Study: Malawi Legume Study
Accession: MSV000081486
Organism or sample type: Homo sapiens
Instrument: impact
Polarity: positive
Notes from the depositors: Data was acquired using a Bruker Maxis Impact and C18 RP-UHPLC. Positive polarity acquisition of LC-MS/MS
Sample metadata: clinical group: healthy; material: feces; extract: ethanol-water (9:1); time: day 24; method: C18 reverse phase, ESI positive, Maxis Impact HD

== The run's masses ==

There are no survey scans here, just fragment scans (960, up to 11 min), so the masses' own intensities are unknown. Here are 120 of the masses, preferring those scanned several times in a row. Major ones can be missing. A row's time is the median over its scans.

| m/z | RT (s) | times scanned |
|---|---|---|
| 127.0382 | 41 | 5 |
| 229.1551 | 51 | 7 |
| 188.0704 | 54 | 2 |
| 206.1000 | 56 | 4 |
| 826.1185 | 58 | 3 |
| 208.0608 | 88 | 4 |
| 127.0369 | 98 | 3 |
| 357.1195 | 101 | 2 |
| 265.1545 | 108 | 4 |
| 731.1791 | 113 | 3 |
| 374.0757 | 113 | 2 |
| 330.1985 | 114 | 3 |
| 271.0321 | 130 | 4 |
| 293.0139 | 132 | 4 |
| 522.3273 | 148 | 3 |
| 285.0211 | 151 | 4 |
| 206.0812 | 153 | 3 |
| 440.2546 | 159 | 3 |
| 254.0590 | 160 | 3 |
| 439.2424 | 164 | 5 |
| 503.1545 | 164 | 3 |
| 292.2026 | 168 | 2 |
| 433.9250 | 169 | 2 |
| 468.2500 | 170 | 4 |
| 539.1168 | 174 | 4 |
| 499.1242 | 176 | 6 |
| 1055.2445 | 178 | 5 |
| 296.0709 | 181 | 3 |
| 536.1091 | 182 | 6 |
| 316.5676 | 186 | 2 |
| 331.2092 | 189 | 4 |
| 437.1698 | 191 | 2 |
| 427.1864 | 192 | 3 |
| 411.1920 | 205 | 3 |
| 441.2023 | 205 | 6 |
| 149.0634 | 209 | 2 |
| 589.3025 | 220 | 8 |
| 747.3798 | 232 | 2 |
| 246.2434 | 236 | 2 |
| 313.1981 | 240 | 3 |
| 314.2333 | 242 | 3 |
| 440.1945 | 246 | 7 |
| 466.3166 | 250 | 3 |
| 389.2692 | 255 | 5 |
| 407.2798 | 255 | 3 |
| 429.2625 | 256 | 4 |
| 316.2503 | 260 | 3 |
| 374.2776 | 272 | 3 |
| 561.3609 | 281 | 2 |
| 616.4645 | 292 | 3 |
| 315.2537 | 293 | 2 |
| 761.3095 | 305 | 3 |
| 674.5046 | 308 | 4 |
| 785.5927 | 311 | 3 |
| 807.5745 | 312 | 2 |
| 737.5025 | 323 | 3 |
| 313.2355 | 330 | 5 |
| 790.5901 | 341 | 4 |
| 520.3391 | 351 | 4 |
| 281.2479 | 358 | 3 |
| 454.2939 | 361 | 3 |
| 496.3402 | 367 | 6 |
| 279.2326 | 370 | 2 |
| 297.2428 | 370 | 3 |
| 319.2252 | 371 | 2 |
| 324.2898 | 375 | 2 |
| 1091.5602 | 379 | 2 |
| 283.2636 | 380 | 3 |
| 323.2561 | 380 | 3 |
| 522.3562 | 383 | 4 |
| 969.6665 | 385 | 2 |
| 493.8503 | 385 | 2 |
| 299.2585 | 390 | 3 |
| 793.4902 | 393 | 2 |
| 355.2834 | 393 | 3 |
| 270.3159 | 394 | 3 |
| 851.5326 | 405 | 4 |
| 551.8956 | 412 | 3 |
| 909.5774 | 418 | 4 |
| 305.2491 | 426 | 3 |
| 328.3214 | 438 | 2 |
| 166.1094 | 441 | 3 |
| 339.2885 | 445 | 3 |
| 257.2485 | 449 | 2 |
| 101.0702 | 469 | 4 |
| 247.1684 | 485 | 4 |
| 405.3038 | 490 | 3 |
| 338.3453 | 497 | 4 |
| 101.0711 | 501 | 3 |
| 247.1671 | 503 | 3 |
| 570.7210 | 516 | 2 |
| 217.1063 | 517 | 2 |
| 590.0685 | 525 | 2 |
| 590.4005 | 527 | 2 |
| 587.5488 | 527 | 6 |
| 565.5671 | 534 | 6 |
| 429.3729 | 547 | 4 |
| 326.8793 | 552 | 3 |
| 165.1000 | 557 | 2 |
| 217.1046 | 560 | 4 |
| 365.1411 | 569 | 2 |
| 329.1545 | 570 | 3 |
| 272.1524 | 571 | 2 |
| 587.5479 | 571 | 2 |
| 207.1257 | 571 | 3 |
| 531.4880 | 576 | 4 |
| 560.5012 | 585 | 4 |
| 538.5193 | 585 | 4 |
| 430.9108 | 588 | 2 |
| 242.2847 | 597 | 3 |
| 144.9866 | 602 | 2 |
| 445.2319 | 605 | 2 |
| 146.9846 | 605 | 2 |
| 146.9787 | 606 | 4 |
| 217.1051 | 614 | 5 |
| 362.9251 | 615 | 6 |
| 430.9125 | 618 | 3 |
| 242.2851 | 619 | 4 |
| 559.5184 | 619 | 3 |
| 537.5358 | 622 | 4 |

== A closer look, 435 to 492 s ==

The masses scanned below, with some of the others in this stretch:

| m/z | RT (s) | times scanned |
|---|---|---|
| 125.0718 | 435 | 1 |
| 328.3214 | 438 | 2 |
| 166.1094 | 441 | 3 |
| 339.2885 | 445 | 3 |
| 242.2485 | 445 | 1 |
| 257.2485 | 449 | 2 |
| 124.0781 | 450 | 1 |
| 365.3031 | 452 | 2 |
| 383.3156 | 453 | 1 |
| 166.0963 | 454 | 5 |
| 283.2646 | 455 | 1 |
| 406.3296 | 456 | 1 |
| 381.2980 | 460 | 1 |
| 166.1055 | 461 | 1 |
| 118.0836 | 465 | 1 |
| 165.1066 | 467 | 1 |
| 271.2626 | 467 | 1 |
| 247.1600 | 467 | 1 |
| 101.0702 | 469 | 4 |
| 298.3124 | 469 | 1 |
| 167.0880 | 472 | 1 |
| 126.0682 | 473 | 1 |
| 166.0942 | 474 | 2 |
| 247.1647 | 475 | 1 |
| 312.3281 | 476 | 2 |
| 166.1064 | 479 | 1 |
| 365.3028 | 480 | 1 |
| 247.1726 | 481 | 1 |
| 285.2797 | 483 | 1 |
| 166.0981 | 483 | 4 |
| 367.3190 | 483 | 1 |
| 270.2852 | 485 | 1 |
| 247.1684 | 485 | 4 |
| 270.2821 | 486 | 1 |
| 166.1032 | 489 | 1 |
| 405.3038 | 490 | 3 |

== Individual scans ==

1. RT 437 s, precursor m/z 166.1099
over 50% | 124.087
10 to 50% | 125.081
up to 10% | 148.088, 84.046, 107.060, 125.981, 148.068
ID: Best ion formula, uncertain: C7H12N5+. A better scan would help confirm this. Confidence 0.65.
Ranked candidates for C7H11N5 [M+H]+:
2-(4,6-dimethylpyrimidin-2-yl)guanidine, Cc1cc(C)nc(N=C(N)N)n1 (0.12)
2-(2,6-dimethylpyrimidin-4-yl)guanidine, Cc1cc(N=C(N)N)nc(C)n1 (0.04)
other (0.84)

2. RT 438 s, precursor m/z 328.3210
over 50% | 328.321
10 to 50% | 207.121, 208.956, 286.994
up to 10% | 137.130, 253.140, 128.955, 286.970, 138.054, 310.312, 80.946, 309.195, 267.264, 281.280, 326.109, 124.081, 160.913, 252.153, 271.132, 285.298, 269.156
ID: Best ion formula, uncertain: C20H42NO2+.

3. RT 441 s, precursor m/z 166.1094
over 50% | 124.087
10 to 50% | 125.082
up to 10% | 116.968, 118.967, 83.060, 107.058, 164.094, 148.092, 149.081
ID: C7H12N5+; most likely C7H11N5 as [M+H]+. No structure assigned. Confidence 0.94.
Ranked candidates for C7H11N5 [M+H]+:
2-(4,6-dimethylpyrimidin-2-yl)guanidine, Cc1cc(C)nc(N=C(N)N)n1 (0.21)
2-(2,6-dimethylpyrimidin-4-yl)guanidine, Cc1cc(N=C(N)N)nc(C)n1 (0.08)
other (0.71)

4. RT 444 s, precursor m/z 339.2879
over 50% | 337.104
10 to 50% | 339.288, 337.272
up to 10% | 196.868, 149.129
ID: Best ion formula, uncertain: C21H39O3+. A better scan would help confirm this. Much of the strong signal is not assigned to this ion.

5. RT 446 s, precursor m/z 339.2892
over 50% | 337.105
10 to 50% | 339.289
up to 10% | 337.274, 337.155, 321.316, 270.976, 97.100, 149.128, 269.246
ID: Best ion formula, uncertain: C21H39O3+. A better scan would help confirm this. Much of the strong signal is not assigned to this ion.

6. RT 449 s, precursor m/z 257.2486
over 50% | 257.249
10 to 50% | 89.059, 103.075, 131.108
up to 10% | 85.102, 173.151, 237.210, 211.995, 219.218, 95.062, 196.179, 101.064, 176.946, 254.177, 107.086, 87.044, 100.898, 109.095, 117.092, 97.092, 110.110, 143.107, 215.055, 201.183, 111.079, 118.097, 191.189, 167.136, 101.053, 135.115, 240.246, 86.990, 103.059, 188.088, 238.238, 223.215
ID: Fragments: 103.075 C5H11O2+, 85.102 C6H13+. Best ion formula, uncertain: C16H33O2+.

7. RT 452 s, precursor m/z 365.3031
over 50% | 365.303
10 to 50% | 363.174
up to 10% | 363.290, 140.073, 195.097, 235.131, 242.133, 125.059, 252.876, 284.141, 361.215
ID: Best ion formula, uncertain: C23H41O3+. A better scan would help confirm this.

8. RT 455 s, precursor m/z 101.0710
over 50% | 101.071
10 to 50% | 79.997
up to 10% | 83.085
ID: Best ion formula, uncertain: C4H9N2O+.

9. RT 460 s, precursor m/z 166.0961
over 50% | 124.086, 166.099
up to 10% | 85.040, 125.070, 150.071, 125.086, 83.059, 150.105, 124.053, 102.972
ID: Neutral losses: C2H2O to 124.086. Low-mass fragments fit 85.040 C3H5N2O+.

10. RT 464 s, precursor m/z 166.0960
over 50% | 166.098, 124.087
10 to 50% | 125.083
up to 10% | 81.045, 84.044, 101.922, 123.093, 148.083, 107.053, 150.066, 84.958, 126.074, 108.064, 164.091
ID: Best ion formula, uncertain: C8H12N3O+. Confidence 0.51.

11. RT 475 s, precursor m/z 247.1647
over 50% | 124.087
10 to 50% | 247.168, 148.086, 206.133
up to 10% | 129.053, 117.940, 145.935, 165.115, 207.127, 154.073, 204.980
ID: Best ion formula, uncertain: C12H19N6+. A better scan would help confirm this. Confidence 0.72.

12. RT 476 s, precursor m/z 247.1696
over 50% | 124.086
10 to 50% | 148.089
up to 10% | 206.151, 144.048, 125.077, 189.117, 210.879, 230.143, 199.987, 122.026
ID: Best ion formula, uncertain: C16H23O2+. A better scan would help confirm this. Much of the strong signal is not assigned to this ion.

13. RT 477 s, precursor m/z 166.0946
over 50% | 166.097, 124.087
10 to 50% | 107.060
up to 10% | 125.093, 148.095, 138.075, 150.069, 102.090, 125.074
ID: Best ion formula, uncertain: C10H13O2+. The selected precursor is its M+1 isotope peak.

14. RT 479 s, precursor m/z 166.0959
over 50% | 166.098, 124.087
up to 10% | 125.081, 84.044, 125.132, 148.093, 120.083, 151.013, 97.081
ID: Peaks explained: 124.087 C6H10N3+, 84.044 C4H6NO+. C8H12N3O+; most likely C8H11N3O as [M+H]+. No structure assigned. Confidence 0.86.
Ranked candidates for C8H11N3O [M+H]+:
CC(=O)Nc1ccc(C)c(N)n1 (in silico) (0.08)
CC(=O)Nc1cc(C)cc(N)n1 (in silico) (0.04)
CC(=O)Nc1nc(N)ccc1C (in silico) (0.03)
other (0.85)

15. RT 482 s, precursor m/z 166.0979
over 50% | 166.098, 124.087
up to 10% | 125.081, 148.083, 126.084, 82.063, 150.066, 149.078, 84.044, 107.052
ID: C8H12N3O+; most likely C8H11N3O as [M+H]+. No structure assigned. A better scan would help confirm this. Confidence 0.76.
Ranked candidates for C8H11N3O [M+H]+:
N-(2,5-dimethylpyrimidin-4-yl)acetamide, CC(=O)Nc1nc(C)ncc1C (in silico) (0.07)
CC(=O)Nc1cnc(C)nc1C (in silico) (0.03)
CC(=O)Nc1nc(C)cnc1C (in silico) (0.03)
other (0.87)

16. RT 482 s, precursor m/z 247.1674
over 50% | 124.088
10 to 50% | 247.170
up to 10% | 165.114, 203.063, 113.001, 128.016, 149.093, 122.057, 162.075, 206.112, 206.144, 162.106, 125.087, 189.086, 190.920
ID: Composition C12H19N6+; not identified further. A better scan would help confirm this. Confidence 0.94.

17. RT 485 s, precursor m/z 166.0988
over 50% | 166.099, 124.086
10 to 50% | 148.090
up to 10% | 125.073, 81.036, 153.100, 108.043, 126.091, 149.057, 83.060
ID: Tentative formulas, best first: C8H12N3O+, score 0.49.

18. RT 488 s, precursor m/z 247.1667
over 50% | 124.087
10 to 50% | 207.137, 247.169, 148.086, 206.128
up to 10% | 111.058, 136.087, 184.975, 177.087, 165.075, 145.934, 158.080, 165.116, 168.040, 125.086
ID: Best ion formula, uncertain: C12H19N6+. A better scan would help confirm this. Confidence 0.89.

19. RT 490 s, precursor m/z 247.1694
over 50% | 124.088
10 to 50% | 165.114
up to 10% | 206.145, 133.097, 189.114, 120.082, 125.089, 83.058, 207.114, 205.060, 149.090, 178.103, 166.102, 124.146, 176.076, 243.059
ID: Best ion formula, uncertain: C16H23O2+. A better scan would help confirm this. Confidence 0.80.

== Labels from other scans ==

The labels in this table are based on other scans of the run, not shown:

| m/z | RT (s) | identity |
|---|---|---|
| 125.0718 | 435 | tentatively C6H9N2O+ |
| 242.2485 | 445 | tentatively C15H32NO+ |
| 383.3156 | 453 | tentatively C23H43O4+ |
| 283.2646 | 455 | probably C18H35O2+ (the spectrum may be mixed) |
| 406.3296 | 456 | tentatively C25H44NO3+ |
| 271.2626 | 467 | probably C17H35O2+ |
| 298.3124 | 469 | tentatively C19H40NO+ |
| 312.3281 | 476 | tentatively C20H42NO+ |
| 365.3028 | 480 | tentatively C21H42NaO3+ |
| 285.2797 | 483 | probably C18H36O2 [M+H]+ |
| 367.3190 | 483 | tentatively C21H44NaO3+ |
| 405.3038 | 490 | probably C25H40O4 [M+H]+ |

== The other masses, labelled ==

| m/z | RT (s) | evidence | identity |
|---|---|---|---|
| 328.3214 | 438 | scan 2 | tentatively C20H42NO2+ |
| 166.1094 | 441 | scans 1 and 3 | probably C7H11N5 [M+H]+ |
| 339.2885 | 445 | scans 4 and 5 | tentatively C21H39O3+ (the spectrum may be mixed) |
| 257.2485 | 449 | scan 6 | tentatively C16H33O2+ |
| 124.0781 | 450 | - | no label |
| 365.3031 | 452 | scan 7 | tentatively C23H41O3+ |
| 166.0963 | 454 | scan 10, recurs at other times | tentatively C8H12N3O+ (perhaps background, or a peak's tail) |
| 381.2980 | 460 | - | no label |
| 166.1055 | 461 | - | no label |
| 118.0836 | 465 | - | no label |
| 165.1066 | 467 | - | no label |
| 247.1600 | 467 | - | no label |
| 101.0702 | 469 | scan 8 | tentatively C4H9N2O+ |
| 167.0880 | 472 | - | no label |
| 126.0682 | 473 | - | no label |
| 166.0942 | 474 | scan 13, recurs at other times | perhaps an isotope peak of C10H13O2+ (perhaps background, or a peak's tail) |
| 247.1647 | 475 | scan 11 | tentatively C12H19N6+ |
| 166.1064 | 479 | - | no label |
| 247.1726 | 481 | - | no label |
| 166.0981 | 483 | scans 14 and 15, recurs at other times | probably C8H11N3O [M+H]+ (perhaps background, or a peak's tail) |
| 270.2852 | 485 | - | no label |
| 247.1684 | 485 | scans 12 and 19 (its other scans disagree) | tentatively C16H23O2+ (the spectrum may be mixed) |
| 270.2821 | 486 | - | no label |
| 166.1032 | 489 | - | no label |